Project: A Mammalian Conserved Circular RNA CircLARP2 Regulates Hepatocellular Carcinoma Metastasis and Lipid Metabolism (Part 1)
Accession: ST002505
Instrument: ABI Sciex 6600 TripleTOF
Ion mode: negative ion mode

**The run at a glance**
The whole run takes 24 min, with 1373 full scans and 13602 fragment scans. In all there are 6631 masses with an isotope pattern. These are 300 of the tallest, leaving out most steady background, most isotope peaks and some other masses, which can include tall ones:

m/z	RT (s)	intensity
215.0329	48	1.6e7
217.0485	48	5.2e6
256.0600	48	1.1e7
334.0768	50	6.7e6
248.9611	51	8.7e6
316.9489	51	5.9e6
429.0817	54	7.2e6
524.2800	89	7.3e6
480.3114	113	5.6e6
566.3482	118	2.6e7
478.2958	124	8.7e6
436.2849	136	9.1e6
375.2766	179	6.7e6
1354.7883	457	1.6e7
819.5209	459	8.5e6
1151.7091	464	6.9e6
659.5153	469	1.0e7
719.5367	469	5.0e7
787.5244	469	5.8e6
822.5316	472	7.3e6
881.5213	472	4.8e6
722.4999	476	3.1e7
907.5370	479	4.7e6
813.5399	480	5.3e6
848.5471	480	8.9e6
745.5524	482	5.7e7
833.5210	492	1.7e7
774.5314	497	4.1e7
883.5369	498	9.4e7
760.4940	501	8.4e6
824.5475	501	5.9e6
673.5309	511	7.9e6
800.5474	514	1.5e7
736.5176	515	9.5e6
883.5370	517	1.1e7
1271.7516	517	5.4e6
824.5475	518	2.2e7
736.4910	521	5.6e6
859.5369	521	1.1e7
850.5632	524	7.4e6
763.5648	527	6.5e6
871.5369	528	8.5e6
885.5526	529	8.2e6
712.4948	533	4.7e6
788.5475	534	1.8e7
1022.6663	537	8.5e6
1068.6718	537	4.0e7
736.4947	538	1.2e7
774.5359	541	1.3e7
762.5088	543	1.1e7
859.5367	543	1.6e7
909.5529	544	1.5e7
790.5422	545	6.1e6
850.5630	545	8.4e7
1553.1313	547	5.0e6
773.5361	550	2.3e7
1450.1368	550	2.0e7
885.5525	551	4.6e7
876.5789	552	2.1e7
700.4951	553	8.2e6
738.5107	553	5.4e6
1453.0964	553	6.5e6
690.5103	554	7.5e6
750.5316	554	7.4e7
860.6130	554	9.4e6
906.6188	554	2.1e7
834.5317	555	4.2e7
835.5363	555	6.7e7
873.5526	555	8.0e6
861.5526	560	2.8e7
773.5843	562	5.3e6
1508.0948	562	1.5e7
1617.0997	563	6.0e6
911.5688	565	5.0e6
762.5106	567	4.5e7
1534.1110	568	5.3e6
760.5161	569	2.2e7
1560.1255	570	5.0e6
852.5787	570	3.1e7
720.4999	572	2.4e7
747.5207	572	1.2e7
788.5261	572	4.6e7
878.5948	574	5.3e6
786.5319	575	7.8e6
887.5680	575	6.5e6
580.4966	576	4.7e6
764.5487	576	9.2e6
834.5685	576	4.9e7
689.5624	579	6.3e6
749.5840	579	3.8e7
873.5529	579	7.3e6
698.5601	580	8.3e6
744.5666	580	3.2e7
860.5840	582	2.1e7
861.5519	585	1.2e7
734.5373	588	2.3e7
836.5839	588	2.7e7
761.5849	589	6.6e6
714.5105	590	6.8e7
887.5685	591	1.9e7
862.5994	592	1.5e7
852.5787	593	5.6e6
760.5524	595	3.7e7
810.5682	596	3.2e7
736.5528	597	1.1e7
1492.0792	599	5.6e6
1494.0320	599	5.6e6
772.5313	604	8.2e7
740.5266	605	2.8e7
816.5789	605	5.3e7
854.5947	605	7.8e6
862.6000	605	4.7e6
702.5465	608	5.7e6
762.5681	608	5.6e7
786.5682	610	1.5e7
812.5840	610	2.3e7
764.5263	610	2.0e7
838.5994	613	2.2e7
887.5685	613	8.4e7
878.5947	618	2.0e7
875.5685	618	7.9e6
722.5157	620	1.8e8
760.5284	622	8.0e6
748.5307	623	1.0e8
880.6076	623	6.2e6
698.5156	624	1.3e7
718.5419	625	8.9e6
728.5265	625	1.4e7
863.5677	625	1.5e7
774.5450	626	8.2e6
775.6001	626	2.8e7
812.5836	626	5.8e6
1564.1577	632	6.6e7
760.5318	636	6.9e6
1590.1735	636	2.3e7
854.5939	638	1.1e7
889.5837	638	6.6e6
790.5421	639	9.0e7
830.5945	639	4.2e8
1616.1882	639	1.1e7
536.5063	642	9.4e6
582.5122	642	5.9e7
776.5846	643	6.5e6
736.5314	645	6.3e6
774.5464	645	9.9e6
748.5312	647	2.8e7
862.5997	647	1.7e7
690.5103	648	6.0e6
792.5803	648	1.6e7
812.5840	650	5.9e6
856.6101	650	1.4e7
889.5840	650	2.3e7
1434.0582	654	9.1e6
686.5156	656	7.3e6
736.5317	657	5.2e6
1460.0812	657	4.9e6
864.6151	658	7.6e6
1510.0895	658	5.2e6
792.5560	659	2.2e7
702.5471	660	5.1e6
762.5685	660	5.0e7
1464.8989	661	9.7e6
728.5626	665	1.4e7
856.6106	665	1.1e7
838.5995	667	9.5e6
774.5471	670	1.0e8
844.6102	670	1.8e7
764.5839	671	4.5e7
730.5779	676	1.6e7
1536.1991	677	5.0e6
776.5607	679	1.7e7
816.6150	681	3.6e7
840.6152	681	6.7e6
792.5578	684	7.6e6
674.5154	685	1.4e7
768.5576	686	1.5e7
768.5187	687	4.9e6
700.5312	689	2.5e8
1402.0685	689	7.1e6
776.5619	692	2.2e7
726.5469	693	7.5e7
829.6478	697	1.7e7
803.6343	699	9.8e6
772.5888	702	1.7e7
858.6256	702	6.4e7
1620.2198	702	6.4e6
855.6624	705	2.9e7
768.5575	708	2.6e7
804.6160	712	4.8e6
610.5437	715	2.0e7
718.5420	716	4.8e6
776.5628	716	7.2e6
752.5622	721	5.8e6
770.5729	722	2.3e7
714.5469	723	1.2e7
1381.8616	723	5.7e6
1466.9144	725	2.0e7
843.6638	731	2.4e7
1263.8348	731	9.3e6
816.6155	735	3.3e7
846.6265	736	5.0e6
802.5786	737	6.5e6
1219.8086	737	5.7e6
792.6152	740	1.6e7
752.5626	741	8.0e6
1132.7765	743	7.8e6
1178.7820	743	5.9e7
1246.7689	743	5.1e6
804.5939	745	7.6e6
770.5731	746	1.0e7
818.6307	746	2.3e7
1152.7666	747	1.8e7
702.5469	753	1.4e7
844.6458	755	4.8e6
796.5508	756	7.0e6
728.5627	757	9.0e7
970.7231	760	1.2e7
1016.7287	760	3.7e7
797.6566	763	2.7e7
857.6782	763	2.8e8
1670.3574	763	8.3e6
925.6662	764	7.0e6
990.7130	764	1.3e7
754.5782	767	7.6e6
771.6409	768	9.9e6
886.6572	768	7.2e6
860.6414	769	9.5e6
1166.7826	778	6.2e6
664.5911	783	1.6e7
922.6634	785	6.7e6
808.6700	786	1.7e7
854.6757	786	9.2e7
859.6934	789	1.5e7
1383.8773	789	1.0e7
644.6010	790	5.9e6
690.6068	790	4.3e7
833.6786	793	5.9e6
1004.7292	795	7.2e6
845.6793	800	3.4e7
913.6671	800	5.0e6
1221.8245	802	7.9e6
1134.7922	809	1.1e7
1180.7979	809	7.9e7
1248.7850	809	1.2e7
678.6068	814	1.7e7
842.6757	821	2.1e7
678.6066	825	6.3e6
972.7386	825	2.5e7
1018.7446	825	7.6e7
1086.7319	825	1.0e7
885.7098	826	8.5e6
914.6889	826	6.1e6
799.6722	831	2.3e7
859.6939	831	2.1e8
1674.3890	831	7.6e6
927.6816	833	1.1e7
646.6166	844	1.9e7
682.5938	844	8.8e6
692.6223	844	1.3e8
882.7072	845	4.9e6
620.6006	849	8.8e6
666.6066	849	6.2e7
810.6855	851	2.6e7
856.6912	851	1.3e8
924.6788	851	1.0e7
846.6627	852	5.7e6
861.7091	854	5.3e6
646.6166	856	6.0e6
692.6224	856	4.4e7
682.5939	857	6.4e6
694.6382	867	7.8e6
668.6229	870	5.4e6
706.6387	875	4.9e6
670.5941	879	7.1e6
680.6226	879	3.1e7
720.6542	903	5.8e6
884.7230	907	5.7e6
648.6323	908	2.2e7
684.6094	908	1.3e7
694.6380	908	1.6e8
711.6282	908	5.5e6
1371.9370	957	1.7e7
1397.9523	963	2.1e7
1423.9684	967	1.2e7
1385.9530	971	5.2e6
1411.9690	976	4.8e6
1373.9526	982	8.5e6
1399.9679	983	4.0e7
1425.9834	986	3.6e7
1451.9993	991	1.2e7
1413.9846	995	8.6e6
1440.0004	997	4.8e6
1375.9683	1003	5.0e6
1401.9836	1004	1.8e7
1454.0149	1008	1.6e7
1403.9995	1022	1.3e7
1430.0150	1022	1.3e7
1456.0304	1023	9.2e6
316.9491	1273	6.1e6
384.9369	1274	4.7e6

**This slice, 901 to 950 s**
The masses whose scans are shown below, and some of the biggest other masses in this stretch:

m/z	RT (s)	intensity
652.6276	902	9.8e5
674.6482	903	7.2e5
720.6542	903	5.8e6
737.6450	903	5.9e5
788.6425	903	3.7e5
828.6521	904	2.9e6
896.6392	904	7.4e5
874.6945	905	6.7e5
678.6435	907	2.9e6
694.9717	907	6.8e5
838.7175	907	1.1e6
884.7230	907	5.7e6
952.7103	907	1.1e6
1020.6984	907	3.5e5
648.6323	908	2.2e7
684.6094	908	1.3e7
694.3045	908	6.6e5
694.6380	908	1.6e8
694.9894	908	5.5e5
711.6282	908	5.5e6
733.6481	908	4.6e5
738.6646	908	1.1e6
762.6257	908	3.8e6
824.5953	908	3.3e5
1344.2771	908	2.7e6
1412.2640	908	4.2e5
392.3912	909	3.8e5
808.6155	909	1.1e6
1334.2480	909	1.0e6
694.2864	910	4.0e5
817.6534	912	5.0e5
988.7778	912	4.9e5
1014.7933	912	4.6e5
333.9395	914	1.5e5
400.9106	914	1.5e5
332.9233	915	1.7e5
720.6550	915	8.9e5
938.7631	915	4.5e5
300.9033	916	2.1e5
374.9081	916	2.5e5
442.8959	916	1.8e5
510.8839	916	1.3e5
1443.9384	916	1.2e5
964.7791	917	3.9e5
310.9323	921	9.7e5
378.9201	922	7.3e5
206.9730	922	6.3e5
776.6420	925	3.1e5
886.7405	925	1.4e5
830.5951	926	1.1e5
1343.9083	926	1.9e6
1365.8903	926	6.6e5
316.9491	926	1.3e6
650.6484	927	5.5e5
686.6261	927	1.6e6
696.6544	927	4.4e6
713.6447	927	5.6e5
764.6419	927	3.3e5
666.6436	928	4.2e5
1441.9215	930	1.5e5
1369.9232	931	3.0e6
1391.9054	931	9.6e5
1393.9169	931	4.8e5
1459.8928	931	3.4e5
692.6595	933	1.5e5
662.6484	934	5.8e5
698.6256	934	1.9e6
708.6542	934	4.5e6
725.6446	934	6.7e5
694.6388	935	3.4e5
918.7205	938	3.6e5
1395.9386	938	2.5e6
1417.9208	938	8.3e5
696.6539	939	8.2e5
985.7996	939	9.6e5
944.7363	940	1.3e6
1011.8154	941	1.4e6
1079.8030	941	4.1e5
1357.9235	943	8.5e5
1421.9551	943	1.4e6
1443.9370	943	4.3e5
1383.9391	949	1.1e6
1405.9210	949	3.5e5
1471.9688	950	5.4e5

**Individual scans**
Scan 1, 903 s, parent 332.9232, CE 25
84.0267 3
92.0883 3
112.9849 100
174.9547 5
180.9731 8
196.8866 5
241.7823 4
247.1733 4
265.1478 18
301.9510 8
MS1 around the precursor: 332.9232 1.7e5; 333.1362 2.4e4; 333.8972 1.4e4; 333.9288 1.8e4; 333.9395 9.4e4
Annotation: Likely inorganic or metal-containing ion. This scan alone may not settle the call.

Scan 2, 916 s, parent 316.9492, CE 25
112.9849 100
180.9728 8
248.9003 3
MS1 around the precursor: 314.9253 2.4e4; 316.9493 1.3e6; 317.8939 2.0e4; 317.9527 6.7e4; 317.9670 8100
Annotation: Likely inorganic or metal-containing ion.

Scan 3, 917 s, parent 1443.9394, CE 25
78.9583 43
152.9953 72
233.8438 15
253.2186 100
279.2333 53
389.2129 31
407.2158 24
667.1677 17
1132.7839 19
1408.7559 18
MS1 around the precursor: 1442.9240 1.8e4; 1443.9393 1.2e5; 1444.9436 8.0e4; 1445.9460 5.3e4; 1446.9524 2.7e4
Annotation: A weak lead: CL 72:10, C81H138O17P2, [M-H]-.
Peaks: m/z 389.2129 C26H29O3-; m/z 279.2333 C18H31O2-; m/z 253.2186 C16H29O2-; m/z 152.9953 C3H6O5P-

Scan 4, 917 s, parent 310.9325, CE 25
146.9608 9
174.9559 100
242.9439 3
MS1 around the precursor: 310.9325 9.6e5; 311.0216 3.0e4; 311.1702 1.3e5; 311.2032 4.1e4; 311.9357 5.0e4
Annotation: Likely inorganic or metal-containing ion.

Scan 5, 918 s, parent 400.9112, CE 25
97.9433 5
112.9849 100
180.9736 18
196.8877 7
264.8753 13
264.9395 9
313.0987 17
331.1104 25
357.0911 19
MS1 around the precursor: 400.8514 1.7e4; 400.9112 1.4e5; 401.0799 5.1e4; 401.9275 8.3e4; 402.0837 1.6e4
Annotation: Likely inorganic or metal-containing ion.

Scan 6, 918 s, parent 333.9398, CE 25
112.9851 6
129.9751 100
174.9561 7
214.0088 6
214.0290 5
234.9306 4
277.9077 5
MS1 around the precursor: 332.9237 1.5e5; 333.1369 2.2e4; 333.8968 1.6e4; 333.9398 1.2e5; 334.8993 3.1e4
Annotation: Likely inorganic or metal-containing ion.

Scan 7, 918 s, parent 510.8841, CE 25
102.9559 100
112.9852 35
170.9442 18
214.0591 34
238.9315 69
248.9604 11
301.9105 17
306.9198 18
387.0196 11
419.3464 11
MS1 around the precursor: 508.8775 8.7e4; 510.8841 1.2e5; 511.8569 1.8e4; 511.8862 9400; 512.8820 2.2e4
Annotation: Likely inorganic or metal-containing ion.

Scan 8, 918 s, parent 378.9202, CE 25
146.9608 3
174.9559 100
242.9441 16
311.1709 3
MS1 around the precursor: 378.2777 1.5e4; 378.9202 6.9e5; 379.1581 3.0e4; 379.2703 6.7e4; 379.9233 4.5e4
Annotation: Likely inorganic or metal-containing ion.

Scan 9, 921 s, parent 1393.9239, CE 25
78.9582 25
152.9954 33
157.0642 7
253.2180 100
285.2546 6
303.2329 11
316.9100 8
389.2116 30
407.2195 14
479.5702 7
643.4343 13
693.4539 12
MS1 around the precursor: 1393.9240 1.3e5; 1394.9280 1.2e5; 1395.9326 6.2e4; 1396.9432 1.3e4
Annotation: A weak lead: CL 68:7, C77H136O17P2, [M-H]-. This scan alone may not settle the call.
Peaks: m/z 389.2116 C19H34O6P-; m/z 303.2329 C20H31O2-; m/z 253.2180 C16H29O2-; m/z 157.0642 C4H14O4P-; m/z 152.9954 C3H6O5P-

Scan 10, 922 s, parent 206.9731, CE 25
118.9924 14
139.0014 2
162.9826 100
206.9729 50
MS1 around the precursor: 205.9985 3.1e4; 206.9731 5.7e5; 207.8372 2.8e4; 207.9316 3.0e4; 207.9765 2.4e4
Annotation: Likely inorganic or metal-containing ion.

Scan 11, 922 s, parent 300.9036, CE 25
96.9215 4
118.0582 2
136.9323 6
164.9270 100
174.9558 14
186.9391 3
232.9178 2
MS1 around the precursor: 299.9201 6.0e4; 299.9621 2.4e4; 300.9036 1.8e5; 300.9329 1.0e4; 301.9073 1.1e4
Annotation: Likely inorganic or metal-containing ion.

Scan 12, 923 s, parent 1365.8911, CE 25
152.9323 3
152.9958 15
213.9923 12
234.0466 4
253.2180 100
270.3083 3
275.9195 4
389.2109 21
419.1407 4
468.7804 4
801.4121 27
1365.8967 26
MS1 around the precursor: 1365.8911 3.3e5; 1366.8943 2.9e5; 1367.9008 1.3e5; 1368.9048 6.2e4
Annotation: Best ion formula, uncertain: C73H132NaO17P2-. Another ion of the same compound would help confirm this.
Peaks: m/z 1365.8967 C73H132NaO17P2- precursor; m/z 253.2180 C16H29O2-

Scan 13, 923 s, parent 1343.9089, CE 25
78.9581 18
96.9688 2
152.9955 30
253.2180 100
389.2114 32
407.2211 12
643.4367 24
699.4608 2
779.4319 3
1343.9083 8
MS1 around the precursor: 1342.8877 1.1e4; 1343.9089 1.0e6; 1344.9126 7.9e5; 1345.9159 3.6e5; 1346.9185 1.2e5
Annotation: Likely formula C73H134O17P2 ([M-H]-, ion C73H133O17P2-).
Peaks: m/z 1343.9083 C73H133O17P2- precursor; m/z 407.2211 C19H36O7P-; m/z 389.2114 C19H34O6P-; m/z 253.2180 C16H29O2-; m/z 152.9955 C3H6O5P-

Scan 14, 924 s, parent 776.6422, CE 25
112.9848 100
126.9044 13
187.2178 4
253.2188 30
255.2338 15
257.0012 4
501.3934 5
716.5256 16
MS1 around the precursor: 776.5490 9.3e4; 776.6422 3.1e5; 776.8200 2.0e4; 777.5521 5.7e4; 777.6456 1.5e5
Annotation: Best ion formula, uncertain: C45H85F3NO5-. Another ion of the same compound would help confirm this.

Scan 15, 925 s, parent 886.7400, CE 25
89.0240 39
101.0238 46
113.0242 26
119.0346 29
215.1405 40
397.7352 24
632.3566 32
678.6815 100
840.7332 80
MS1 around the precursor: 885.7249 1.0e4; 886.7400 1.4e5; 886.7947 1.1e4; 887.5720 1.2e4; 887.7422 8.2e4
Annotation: Best ion formula, uncertain: C51H100NO10-.
Peaks: m/z 840.7332 C50H98NO8- loss of CH2O2; m/z 119.0346 C4H7O4-; m/z 113.0242 C5H5O3-; m/z 101.0238 C4H5O3-; m/z 89.0240 C3H5O3-

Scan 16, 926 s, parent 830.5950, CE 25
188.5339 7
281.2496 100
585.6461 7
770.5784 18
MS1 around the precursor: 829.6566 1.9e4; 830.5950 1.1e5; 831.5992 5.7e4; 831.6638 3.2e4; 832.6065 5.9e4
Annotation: Probably PC 36:2, C44H84NO8P, as [M+HCOO]-.
Peaks: m/z 281.2496 C18H33O2-

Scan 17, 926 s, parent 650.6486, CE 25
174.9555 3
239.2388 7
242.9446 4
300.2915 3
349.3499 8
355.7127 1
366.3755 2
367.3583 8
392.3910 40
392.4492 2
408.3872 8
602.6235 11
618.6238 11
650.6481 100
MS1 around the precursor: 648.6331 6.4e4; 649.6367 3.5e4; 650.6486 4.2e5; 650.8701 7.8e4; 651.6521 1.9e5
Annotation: A weak lead: Cer 42:0;O2, C42H85NO3, [M-H]-.
Peaks: m/z 650.6481 C42H84NO3- precursor; m/z 392.3910 C26H50NO-; m/z 367.3583 C24H47O2-; m/z 300.2915 C18H38NO2-; m/z 239.2388 C16H31O-

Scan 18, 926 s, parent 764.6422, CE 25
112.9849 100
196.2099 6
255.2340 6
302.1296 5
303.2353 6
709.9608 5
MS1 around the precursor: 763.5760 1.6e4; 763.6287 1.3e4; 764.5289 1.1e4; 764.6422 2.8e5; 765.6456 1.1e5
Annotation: Comes out with scan 17, and the two masses fit one molecule, C42H85NO3, as [M-H]- there and [M+CF3COO]- here. The ion is then C44H85F3NO5-.

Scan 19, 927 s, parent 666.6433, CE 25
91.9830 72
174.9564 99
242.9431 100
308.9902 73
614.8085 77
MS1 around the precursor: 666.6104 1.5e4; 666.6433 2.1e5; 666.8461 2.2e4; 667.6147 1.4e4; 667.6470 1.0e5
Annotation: Best ion formula, uncertain: C42H84NO4-. This scan alone may not settle the call. Some main peaks are unassigned, so the spectrum may be mixed.

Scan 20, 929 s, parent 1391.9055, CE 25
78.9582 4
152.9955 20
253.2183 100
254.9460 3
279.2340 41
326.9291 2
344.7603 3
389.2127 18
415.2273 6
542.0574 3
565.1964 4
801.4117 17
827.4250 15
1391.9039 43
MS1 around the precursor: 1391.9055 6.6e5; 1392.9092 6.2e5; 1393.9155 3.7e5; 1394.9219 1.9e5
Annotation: A weak lead: CL 66:5, C75H136O17P2, [M+Na-2H]-. Another ion of the same compound would help confirm this.
Peaks: m/z 1391.9039 C75H134NaO17P2- precursor; m/z 389.2127 C26H29O3-; m/z 279.2340 C18H31O2-; m/z 253.2183 C16H29O2-

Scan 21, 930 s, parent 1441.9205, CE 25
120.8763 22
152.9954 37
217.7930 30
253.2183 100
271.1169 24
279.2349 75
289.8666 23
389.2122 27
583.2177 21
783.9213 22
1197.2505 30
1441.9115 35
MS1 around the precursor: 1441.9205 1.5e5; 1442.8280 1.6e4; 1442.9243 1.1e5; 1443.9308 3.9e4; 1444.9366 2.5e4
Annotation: Ion formula C79H136NaO17P2-; adduct and structure open. Another ion of the same compound would help confirm this.

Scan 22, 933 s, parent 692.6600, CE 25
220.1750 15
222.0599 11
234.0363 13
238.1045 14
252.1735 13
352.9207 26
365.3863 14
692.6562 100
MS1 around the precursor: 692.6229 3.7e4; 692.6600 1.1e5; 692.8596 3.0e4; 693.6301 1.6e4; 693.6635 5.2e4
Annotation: Best ion formula, uncertain: C44H86NO4-. Another ion of the same compound would help confirm this.

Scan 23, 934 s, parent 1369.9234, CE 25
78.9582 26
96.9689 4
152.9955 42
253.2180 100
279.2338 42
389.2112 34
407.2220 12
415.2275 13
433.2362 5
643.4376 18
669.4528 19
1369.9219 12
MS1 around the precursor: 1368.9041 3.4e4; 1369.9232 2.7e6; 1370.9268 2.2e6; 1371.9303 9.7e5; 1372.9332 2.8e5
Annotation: Comes out with scan 20, and the two masses fit one molecule, C75H136O17P2, as [M+Na-2H]- there and [M-H]- here. The ion is then C75H135O17P2-.
Peaks: m/z 1369.9219 C75H135O17P2- precursor; m/z 433.2362 C21H38O7P-; m/z 415.2275 C21H36O6P-; m/z 407.2220 C19H36O7P-; m/z 389.2112 C19H34O6P-; m/z 279.2338 C18H31O2-; m/z 253.2180 C16H29O2-; m/z 152.9955 C3H6O5P-; m/z 96.9689 H2O4P-

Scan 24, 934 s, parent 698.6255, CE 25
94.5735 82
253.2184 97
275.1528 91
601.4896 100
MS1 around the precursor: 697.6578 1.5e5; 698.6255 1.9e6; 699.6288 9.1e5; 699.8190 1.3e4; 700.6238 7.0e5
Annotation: Best ion formula, uncertain: C43H85ClNO3-. Another ion of the same compound would help confirm this.

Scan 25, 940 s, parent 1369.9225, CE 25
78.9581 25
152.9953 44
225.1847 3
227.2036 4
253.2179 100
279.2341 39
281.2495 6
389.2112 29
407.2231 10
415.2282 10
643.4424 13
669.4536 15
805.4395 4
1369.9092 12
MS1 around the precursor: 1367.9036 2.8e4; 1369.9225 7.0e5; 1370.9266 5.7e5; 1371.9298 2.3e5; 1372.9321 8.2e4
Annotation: Appears at about the same time as scan 20, and together they fit one molecule, C75H136O17P2, as [M+Na-2H]- there and [M-H]- here. So this ion is probably C75H135O17P2-.
Peaks: m/z 1369.9092 C75H135O17P2- precursor; m/z 415.2282 C28H31O3-; m/z 407.2231 C26H31O4-; m/z 389.2112 C19H34O6P-; m/z 281.2495 C18H33O2-; m/z 279.2341 C18H31O2-; m/z 253.2179 C16H29O2-; m/z 152.9953 C3H6O5P-

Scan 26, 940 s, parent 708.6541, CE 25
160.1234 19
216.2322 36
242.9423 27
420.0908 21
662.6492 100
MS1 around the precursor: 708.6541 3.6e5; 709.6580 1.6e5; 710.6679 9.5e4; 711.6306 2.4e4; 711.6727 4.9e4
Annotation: Elutes with scan 24, and together they fit one molecule, C43H85NO3, as [M+Cl]- there and [M+HCOO]- here. That would make the ion C44H86NO5-.

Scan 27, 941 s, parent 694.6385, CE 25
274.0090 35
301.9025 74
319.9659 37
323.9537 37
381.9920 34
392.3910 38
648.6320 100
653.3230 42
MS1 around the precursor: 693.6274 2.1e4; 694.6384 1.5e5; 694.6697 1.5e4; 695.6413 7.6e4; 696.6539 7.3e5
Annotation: Best ion formula, uncertain: C43H84NO5-. Some main peaks are unassigned, so the spectrum may be mixed.

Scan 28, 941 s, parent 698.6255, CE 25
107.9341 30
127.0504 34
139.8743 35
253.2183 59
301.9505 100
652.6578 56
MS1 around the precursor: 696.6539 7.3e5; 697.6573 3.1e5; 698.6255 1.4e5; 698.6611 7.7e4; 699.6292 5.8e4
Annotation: Likely inorganic or metal-containing ion.

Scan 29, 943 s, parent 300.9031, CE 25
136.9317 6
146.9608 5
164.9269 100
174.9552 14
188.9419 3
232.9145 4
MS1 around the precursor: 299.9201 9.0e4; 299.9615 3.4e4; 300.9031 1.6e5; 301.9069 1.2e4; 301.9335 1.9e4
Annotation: Likely inorganic or metal-containing ion.

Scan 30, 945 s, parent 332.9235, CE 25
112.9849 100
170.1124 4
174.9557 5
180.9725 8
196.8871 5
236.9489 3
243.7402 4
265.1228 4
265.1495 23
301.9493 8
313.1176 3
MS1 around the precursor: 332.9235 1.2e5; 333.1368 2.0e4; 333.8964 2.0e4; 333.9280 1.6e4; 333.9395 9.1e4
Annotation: Likely inorganic or metal-containing ion. This scan alone may not settle the call.

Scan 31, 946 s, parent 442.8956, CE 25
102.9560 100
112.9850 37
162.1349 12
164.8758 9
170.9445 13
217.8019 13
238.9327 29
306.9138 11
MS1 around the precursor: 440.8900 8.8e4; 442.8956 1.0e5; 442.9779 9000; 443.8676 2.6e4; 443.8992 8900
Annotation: Likely inorganic or metal-containing ion.

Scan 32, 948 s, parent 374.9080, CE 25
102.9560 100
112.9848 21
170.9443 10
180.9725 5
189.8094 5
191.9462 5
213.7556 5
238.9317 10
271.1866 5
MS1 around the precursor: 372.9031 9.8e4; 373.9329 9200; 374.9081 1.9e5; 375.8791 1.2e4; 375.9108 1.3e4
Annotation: Probably not a sample metabolite as such: salt cluster ion, C5H5O10ClNa5-.

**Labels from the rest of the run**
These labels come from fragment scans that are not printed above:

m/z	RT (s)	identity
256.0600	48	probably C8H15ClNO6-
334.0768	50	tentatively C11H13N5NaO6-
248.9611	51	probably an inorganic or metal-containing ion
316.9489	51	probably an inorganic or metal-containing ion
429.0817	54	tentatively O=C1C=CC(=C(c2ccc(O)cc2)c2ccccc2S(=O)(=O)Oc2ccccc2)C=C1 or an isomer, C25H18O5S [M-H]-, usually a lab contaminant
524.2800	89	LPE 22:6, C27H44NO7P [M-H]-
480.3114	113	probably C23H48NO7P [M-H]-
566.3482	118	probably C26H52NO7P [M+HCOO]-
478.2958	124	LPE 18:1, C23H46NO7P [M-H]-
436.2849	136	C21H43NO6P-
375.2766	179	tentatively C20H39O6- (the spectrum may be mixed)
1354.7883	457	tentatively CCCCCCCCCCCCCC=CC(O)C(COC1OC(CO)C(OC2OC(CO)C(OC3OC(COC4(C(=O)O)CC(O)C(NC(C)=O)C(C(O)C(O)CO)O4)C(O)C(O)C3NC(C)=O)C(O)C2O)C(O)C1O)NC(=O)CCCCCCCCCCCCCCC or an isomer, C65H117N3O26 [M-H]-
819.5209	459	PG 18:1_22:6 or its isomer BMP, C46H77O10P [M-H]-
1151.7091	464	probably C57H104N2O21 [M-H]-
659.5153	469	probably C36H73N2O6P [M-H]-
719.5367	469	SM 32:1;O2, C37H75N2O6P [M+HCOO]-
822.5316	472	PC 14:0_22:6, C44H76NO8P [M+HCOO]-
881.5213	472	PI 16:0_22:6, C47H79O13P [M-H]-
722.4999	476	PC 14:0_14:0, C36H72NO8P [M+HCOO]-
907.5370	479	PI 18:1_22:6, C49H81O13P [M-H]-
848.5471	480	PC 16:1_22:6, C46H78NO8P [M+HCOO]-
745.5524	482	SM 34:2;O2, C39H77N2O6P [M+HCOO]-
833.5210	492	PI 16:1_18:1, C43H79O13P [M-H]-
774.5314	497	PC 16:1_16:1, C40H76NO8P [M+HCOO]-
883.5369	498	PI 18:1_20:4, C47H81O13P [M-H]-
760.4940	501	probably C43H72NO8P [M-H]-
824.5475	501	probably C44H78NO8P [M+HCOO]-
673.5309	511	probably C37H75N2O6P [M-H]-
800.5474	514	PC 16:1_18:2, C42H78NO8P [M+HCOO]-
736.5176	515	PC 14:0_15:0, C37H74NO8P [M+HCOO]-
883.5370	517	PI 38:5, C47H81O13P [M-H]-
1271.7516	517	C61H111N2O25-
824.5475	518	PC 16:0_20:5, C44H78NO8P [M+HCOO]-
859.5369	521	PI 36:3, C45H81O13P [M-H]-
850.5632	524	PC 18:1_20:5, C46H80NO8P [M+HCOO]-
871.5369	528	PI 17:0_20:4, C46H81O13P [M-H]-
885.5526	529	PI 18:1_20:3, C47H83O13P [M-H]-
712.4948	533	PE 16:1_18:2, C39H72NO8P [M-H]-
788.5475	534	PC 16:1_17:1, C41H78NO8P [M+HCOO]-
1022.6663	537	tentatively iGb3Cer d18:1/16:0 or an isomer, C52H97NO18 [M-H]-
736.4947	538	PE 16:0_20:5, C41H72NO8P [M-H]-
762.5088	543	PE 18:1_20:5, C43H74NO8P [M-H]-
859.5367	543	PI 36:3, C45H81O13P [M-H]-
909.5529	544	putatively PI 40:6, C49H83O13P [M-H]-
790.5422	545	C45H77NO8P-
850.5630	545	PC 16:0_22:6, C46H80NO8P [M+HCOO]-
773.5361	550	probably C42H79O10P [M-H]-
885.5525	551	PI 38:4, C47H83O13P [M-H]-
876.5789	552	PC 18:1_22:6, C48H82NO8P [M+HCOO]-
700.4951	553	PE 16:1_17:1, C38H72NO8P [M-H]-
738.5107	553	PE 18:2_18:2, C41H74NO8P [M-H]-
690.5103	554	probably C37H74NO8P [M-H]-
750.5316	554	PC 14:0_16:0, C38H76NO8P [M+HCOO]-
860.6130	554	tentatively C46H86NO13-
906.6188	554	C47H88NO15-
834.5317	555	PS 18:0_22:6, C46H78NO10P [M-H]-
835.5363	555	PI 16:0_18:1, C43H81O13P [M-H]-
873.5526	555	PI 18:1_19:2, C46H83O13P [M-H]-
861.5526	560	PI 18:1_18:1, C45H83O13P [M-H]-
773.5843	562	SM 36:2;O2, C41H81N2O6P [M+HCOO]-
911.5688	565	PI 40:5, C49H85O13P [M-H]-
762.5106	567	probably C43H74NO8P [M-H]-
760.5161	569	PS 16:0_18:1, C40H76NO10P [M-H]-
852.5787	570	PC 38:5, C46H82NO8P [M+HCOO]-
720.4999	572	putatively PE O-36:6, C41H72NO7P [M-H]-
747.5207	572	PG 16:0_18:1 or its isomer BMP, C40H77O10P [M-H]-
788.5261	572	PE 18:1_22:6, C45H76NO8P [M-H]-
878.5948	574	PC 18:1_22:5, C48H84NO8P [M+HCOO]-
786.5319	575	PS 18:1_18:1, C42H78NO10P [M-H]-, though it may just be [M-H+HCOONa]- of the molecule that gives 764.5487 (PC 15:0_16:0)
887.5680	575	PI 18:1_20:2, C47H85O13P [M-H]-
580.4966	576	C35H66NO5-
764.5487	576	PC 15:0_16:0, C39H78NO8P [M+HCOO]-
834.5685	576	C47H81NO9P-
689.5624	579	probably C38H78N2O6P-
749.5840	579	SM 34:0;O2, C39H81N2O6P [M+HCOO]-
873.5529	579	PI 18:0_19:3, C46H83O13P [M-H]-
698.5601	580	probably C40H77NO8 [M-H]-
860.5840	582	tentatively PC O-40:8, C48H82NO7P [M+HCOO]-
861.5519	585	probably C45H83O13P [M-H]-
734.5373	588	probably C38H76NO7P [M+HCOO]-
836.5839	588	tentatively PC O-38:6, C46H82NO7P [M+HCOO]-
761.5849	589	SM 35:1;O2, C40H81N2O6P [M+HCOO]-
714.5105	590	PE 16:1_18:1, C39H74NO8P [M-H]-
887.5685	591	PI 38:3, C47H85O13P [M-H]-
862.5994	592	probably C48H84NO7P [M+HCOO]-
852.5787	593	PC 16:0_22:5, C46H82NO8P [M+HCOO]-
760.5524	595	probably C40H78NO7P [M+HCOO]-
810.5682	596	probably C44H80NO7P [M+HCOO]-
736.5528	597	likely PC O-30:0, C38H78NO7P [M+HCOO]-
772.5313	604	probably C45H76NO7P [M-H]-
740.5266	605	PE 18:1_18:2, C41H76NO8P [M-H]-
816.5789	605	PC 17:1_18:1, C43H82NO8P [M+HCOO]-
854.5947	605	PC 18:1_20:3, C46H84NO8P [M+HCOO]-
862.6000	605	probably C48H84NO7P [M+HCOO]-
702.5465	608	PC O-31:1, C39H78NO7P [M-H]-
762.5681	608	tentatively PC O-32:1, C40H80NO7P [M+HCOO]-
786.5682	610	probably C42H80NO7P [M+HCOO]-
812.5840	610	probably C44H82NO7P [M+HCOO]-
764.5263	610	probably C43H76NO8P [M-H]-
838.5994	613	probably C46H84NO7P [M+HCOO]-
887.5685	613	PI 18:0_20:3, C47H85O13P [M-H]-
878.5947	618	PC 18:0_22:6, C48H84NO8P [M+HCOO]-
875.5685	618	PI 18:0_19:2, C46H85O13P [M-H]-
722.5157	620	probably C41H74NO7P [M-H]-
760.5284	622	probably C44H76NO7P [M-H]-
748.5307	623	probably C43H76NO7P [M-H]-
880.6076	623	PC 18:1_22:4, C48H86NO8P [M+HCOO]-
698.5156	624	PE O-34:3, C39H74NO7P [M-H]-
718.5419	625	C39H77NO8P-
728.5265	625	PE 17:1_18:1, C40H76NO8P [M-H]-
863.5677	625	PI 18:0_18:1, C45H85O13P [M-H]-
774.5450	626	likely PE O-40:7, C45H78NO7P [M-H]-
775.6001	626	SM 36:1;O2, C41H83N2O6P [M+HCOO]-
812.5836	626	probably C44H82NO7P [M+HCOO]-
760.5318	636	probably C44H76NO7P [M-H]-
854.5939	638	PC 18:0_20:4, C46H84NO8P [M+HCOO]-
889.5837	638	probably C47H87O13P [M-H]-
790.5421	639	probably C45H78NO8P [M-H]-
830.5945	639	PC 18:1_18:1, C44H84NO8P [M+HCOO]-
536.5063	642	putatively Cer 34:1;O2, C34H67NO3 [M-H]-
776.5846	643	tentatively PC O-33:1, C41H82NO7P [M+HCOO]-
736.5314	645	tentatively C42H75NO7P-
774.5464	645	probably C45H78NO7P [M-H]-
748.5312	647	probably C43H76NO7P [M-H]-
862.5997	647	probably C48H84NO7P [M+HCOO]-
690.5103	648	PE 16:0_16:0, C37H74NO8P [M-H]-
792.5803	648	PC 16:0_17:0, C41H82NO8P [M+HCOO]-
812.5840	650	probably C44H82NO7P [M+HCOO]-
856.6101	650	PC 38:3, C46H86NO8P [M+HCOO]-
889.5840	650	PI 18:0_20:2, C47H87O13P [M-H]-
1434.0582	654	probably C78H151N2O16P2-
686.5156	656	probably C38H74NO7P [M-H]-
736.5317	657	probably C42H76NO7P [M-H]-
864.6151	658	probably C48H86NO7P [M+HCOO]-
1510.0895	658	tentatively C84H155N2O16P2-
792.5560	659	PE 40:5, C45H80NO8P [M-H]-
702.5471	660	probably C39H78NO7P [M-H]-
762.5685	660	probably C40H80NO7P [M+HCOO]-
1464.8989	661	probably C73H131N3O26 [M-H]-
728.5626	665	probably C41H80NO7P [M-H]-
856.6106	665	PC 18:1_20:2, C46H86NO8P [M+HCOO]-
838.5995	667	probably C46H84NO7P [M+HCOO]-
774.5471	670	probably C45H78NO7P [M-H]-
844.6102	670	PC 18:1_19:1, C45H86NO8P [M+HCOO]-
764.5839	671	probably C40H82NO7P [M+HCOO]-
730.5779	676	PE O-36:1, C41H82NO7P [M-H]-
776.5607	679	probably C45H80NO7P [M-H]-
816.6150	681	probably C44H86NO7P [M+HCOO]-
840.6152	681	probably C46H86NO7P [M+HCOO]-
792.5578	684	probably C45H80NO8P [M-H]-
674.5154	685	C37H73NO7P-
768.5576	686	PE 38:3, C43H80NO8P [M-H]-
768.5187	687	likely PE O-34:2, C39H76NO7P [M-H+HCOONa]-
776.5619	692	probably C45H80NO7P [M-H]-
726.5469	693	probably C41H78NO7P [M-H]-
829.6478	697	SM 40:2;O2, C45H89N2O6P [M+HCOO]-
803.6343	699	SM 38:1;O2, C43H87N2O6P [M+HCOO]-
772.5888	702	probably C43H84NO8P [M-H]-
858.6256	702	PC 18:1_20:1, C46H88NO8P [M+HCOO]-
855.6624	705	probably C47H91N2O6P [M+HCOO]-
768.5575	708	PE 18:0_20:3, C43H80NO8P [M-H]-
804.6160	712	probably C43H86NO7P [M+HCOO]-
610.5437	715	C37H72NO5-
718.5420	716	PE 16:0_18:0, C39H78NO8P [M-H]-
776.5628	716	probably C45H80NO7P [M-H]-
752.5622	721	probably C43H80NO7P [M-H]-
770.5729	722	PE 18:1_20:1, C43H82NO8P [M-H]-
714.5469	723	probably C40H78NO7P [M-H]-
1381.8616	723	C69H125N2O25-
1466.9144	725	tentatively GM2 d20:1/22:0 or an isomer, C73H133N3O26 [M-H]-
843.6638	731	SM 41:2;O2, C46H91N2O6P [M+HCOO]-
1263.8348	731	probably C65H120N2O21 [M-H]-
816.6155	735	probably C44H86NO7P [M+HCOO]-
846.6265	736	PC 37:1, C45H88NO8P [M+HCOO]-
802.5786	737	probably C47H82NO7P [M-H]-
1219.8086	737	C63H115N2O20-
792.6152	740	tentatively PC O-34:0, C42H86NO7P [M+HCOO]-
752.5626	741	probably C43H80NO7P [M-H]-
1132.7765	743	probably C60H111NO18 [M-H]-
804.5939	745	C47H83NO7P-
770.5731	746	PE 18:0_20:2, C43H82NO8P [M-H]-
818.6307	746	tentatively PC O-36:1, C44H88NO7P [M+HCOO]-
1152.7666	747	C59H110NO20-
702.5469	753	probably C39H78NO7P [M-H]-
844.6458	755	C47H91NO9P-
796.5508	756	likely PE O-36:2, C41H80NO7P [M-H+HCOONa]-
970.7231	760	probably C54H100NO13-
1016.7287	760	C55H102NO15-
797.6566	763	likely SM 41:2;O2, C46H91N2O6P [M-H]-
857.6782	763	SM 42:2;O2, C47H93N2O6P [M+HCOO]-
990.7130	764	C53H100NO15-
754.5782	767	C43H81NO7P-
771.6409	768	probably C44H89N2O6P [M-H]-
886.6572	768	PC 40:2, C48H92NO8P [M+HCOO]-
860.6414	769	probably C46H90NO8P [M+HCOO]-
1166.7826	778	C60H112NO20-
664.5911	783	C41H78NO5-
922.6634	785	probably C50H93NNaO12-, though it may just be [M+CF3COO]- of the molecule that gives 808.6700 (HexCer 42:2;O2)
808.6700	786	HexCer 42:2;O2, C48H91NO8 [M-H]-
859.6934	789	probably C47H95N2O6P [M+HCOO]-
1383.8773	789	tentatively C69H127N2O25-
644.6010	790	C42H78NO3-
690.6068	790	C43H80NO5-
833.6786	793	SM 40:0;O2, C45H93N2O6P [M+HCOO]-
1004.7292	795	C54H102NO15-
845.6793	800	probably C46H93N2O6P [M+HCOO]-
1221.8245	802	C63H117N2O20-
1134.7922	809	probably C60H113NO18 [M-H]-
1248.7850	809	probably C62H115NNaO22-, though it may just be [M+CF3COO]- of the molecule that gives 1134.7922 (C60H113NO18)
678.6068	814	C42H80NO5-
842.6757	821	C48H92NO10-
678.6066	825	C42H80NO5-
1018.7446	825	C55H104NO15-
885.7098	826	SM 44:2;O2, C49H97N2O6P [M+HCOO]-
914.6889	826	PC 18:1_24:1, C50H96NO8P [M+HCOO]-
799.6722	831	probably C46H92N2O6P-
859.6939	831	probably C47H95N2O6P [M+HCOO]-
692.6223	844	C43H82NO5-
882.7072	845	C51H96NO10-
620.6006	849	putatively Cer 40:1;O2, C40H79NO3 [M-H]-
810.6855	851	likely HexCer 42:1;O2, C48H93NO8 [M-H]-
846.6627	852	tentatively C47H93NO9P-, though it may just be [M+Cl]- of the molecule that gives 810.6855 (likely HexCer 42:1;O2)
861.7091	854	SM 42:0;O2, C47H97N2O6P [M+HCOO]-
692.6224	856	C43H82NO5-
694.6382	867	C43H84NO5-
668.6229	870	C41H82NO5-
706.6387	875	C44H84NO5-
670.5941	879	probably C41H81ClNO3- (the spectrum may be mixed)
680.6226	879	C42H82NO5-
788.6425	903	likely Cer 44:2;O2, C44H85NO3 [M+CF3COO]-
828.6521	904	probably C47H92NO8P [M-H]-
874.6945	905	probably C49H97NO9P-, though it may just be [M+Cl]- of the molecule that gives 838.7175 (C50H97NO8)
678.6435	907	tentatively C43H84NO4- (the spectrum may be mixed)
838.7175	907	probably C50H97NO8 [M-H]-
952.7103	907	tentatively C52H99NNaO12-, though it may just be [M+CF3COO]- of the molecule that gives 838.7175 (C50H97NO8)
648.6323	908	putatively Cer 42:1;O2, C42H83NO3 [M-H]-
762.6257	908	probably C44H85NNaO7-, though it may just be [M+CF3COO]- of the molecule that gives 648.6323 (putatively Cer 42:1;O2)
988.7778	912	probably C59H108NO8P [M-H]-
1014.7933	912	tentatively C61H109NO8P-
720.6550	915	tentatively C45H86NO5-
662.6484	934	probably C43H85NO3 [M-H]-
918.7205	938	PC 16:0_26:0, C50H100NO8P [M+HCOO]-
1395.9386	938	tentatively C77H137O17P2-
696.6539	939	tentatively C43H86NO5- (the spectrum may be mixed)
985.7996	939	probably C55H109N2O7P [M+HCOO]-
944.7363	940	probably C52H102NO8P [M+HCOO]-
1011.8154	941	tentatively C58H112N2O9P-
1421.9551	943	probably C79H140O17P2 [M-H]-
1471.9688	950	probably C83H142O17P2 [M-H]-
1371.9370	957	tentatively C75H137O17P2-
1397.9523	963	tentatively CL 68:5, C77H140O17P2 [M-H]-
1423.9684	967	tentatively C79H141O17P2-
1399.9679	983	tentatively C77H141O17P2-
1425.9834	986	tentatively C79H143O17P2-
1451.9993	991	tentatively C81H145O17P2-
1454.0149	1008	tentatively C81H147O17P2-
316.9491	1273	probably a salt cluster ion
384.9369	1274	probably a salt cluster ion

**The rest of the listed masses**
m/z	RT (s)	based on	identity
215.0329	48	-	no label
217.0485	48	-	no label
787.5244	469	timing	probably [M+HCOO+HCOONa]- of the molecule that gives 719.5367 (SM 32:1;O2)
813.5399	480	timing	probably [M+HCOO+HCOONa]- of the molecule that gives 745.5524 (SM 34:2;O2)
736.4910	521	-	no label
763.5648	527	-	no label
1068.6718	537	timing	probably [M+HCOO]- of the molecule that gives 1022.6663 (tentatively iGb3Cer d18:1/16:0 or an isomer)
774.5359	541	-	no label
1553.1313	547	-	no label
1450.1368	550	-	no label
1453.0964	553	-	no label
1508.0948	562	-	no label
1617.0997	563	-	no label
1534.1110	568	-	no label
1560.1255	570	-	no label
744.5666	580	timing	probably [M+HCOO]- of the molecule that gives 698.5601 (C40H77NO8)
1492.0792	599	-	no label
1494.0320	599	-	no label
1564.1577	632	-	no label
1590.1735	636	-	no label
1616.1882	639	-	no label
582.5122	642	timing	probably [M+HCOO]- of the molecule that gives 536.5063 (putatively Cer 34:1;O2)
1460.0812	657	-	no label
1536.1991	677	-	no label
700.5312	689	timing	probably [M-H]- of the molecule that gives 768.5187 (likely PE O-34:2)
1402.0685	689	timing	probably [2M-H]- of the molecule that gives 768.5187 (likely PE O-34:2)
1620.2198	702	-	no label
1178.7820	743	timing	probably [M+HCOO]- of the molecule that gives 1132.7765 (C60H111NO18)
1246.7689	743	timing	probably [M+CF3COO]- of the molecule that gives 1132.7765 (C60H111NO18)
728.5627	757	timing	probably [M-H]- of the molecule that gives 796.5508 (likely PE O-36:2)
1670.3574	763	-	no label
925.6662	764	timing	probably [M+HCOO+HCOONa]- of the molecule that gives 857.6782 (SM 42:2;O2)
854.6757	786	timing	probably [M+HCOO]- of the molecule that gives 808.6700 (HexCer 42:2;O2)
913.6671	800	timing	probably [M+HCOO+HCOONa]- of the molecule that gives 845.6793 (C46H93N2O6P)
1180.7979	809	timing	probably [M+HCOO]- of the molecule that gives 1134.7922 (C60H113NO18)
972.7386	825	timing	probably [M-H]- of the molecule that gives 1018.7446 (C54H103NO13)
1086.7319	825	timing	probably [M+HCOO+HCOONa]- of the molecule that gives 1018.7446 (C54H103NO13)
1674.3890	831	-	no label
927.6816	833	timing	probably [M+HCOO+HCOONa]- of the molecule that gives 859.6939 (C47H95N2O6P)
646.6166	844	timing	probably [M-H]- of the molecule that gives 692.6223 (C42H81NO3)
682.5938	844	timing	probably [M+Cl]- of the molecule that gives 692.6223 (C42H81NO3)
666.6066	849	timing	probably [M+HCOO]- of the molecule that gives 620.6006 (putatively Cer 40:1;O2)
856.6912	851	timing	probably [M+HCOO]- of the molecule that gives 810.6855 (likely HexCer 42:1;O2)
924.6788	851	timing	probably [M+CF3COO]- of the molecule that gives 810.6855 (likely HexCer 42:1;O2)
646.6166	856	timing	probably [M-H]- of the molecule that gives 692.6224 (C42H81NO3)
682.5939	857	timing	probably [M+Cl]- of the molecule that gives 692.6224 (C42H81NO3)
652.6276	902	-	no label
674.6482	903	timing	probably [M-H]- of the molecule that gives 788.6425 (likely Cer 44:2;O2)
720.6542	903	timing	probably [M+HCOO]- of the molecule that gives 788.6425 (likely Cer 44:2;O2)
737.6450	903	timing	probably [M+NO3]- of the molecule that gives 788.6425 (likely Cer 44:2;O2)
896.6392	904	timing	probably [M-H+HCOONa]- of the molecule that gives 828.6521 (C47H92NO8P)
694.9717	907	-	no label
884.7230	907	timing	probably [M+HCOO]- of the molecule that gives 838.7175 (C50H97NO8)
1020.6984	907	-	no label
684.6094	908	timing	probably [M+Cl]- of the molecule that gives 648.6323 (putatively Cer 42:1;O2)
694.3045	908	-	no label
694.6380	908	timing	probably [M+HCOO]- of the molecule that gives 648.6323 (putatively Cer 42:1;O2)
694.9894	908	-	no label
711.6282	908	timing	probably [M+NO3]- of the molecule that gives 648.6323 (putatively Cer 42:1;O2)
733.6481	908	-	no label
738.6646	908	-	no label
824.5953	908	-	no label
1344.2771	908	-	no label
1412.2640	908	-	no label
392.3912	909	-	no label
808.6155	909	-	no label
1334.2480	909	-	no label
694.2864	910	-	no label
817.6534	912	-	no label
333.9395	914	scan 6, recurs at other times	probably an inorganic or metal-containing ion (perhaps background, or a peak's tail)
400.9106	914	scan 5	probably an inorganic or metal-containing ion
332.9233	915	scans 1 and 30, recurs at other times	probably an inorganic or metal-containing ion (perhaps background, or a peak's tail)
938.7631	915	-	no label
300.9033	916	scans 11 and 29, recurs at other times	probably an inorganic or metal-containing ion (perhaps background, or a peak's tail)
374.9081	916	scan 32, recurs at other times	probably a salt cluster ion (perhaps background, or a peak's tail)
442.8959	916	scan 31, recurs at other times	probably an inorganic or metal-containing ion (perhaps background, or a peak's tail)
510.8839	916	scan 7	probably an inorganic or metal-containing ion
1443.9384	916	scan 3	tentatively CL 72:10, C81H138O17P2 [M-H]-
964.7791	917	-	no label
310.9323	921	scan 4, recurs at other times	probably an inorganic or metal-containing ion (perhaps background, or a peak's tail)
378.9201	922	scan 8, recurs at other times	probably an inorganic or metal-containing ion (perhaps background, or a peak's tail)
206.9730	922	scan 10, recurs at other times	probably an inorganic or metal-containing ion (perhaps background, or a peak's tail)
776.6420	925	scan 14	tentatively C45H85F3NO5-
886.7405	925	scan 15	tentatively C51H100NO10-
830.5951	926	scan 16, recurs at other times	likely PC 36:2, C44H84NO8P [M+HCOO]- (perhaps background, or a peak's tail)
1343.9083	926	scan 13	probably C73H134O17P2 [M-H]-
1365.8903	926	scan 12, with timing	probably [M+Na-2H]- of the molecule that gives 1343.9083 (C73H134O17P2)
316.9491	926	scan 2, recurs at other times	probably an inorganic or metal-containing ion (perhaps background, or a peak's tail)
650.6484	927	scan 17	tentatively Cer 42:0;O2, C42H85NO3 [M-H]-
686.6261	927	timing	probably [M+Cl]- of the molecule that gives 650.6484 (tentatively Cer 42:0;O2)
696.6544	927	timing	probably [M+HCOO]- of the molecule that gives 650.6484 (tentatively Cer 42:0;O2)
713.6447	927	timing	probably [M+NO3]- of the molecule that gives 650.6484 (tentatively Cer 42:0;O2)
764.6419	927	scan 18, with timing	probably [M+CF3COO]- of the molecule that gives 650.6484 (tentatively Cer 42:0;O2)
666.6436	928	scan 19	tentatively C42H84NO4- (the spectrum may be mixed)
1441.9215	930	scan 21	probably C79H136NaO17P2-
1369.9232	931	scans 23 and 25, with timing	probably [M-H]- of the molecule that gives 1391.9054 (tentatively CL 66:5)
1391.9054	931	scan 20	tentatively CL 66:5, C75H136O17P2 [M+Na-2H]-
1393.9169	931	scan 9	tentatively CL 68:7, C77H136O17P2 [M-H]-
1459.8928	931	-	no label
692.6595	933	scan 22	tentatively C44H86NO4-
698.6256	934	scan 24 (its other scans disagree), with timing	probably [M+Cl]- of the molecule that gives 662.6484 (C43H85NO3)
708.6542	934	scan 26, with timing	probably [M+HCOO]- of the molecule that gives 662.6484 (C43H85NO3)
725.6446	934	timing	probably [M+NO3]- of the molecule that gives 662.6484 (C43H85NO3)
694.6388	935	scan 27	tentatively C43H84NO5- (the spectrum may be mixed)
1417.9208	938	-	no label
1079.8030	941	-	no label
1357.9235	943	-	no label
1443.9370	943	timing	probably [M+Na-2H]- of the molecule that gives 1421.9551 (C79H140O17P2)
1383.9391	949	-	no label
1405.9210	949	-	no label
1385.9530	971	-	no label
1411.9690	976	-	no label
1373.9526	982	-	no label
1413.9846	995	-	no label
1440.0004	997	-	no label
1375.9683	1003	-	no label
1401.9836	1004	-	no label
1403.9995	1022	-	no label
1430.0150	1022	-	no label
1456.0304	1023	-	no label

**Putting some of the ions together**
- At 469 s, 2 masses probably come from one molecule, SM 32:1;O2 (C37H75N2O6P): 719.5367 [M+HCOO]- and 787.5244 [M+HCOO+HCOONa]-.
- At 482 s, 2 masses probably come from one molecule, SM 34:2;O2 (C39H77N2O6P): 745.5524 [M+HCOO]- and 813.5399 [M+HCOO+HCOONa]-.
- At 537 s, 2 masses probably come from one molecule, tentatively iGb3Cer d18:1/16:0 or an isomer (C52H97NO18): 1022.6663 [M-H]- and 1068.6718 [M+HCOO]-.
- At 580 s, 2 masses probably come from one molecule, C40H77NO8: 698.5601 [M-H]- and 744.5666 [M+HCOO]-.
- At 642 s, 2 masses probably come from one molecule, putatively Cer 34:1;O2 (C34H67NO3): 536.5063 [M-H]- and 582.5122 [M+HCOO]-.
- At 687 s, 3 masses probably come from one molecule, likely PE O-34:2 (C39H76NO7P): 768.5187 [M-H+HCOONa]-, 700.5312 [M-H]- and 1402.0685 [2M-H]-.
- At 743 s, 3 masses probably come from one molecule, C60H111NO18: 1132.7765 [M-H]-, 1178.7820 [M+HCOO]- and 1246.7689 [M+CF3COO]-.
- At 756 s, 2 masses probably come from one molecule, likely PE O-36:2 (C41H80NO7P): 796.5508 [M-H+HCOONa]- and 728.5627 [M-H]-.
- At 763 s, 2 masses probably come from one molecule, SM 42:2;O2 (C47H93N2O6P): 857.6782 [M+HCOO]- and 925.6662 [M+HCOO+HCOONa]-.
- At 786 s, 2 masses probably come from one molecule, HexCer 42:2;O2 (C48H91NO8): 808.6700 [M-H]- and 854.6757 [M+HCOO]-.
- At 800 s, 2 masses probably come from one molecule, C46H93N2O6P: 845.6793 [M+HCOO]- and 913.6671 [M+HCOO+HCOONa]-.
- At 809 s, 2 masses probably come from one molecule, C60H113NO18: 1134.7922 [M-H]- and 1180.7979 [M+HCOO]-.
- At 825 s, 3 masses probably come from one molecule, C54H103NO13: 1018.7446 [M+HCOO]-, 972.7386 [M-H]- and 1086.7319 [M+HCOO+HCOONa]-.
- At 831 s, 2 masses probably come from one molecule, C47H95N2O6P: 859.6939 [M+HCOO]- and 927.6816 [M+HCOO+HCOONa]-.
- At 844 s, 3 masses probably come from one molecule, C42H81NO3: 692.6223 [M+HCOO]-, 646.6166 [M-H]- and 682.5938 [M+Cl]-.
- At 849 s, 2 masses probably come from one molecule, putatively Cer 40:1;O2 (C40H79NO3): 620.6006 [M-H]- and 666.6066 [M+HCOO]-.
- At 851 s, 3 masses probably come from one molecule, likely HexCer 42:1;O2 (C48H93NO8): 810.6855 [M-H]-, 856.6912 [M+HCOO]- and 924.6788 [M+CF3COO]-.
- At 856 s, 3 masses probably come from one molecule, C42H81NO3: 692.6224 [M+HCOO]-, 646.6166 [M-H]- and 682.5939 [M+Cl]-.
- At 903 s, 4 masses probably come from one molecule, likely Cer 44:2;O2 (C44H85NO3): 788.6425 [M+CF3COO]-, 674.6482 [M-H]-, 720.6542 [M+HCOO]- and 737.6450 [M+NO3]-.
- At 904 s, 2 masses probably come from one molecule, C47H92NO8P: 828.6521 [M-H]- and 896.6392 [M-H+HCOONa]-.
- At 907 s, 2 masses probably come from one molecule, C50H97NO8: 838.7175 [M-H]- and 884.7230 [M+HCOO]-.
- At 908 s, 4 masses probably come from one molecule, putatively Cer 42:1;O2 (C42H83NO3): 648.6323 [M-H]-, 694.6380 [M+HCOO]-, 684.6094 [M+Cl]- and 711.6282 [M+NO3]-.
- At 926 s, 2 masses probably come from one molecule, C73H134O17P2: 1343.9083 [M-H]- and 1365.8903 [M+Na-2H]-.
- At 927 s, 5 masses probably come from one molecule, tentatively Cer 42:0;O2 (C42H85NO3): 650.6484 [M-H]-, 696.6544 [M+HCOO]-, 686.6261 [M+Cl]-, 713.6447 [M+NO3]- and 764.6419 [M+CF3COO]-.
- At 931 s, 2 masses probably come from one molecule, tentatively CL 66:5 (C75H136O17P2): 1391.9054 [M+Na-2H]- and 1369.9232 [M-H]-.
- At 934 s, 4 masses probably come from one molecule, C43H85NO3: 662.6484 [M-H]-, 708.6542 [M+HCOO]-, 698.6256 [M+Cl]- and 725.6446 [M+NO3]-.
- At 943 s, 2 masses probably come from one molecule, C79H140O17P2: 1421.9551 [M-H]- and 1443.9370 [M+Na-2H]-.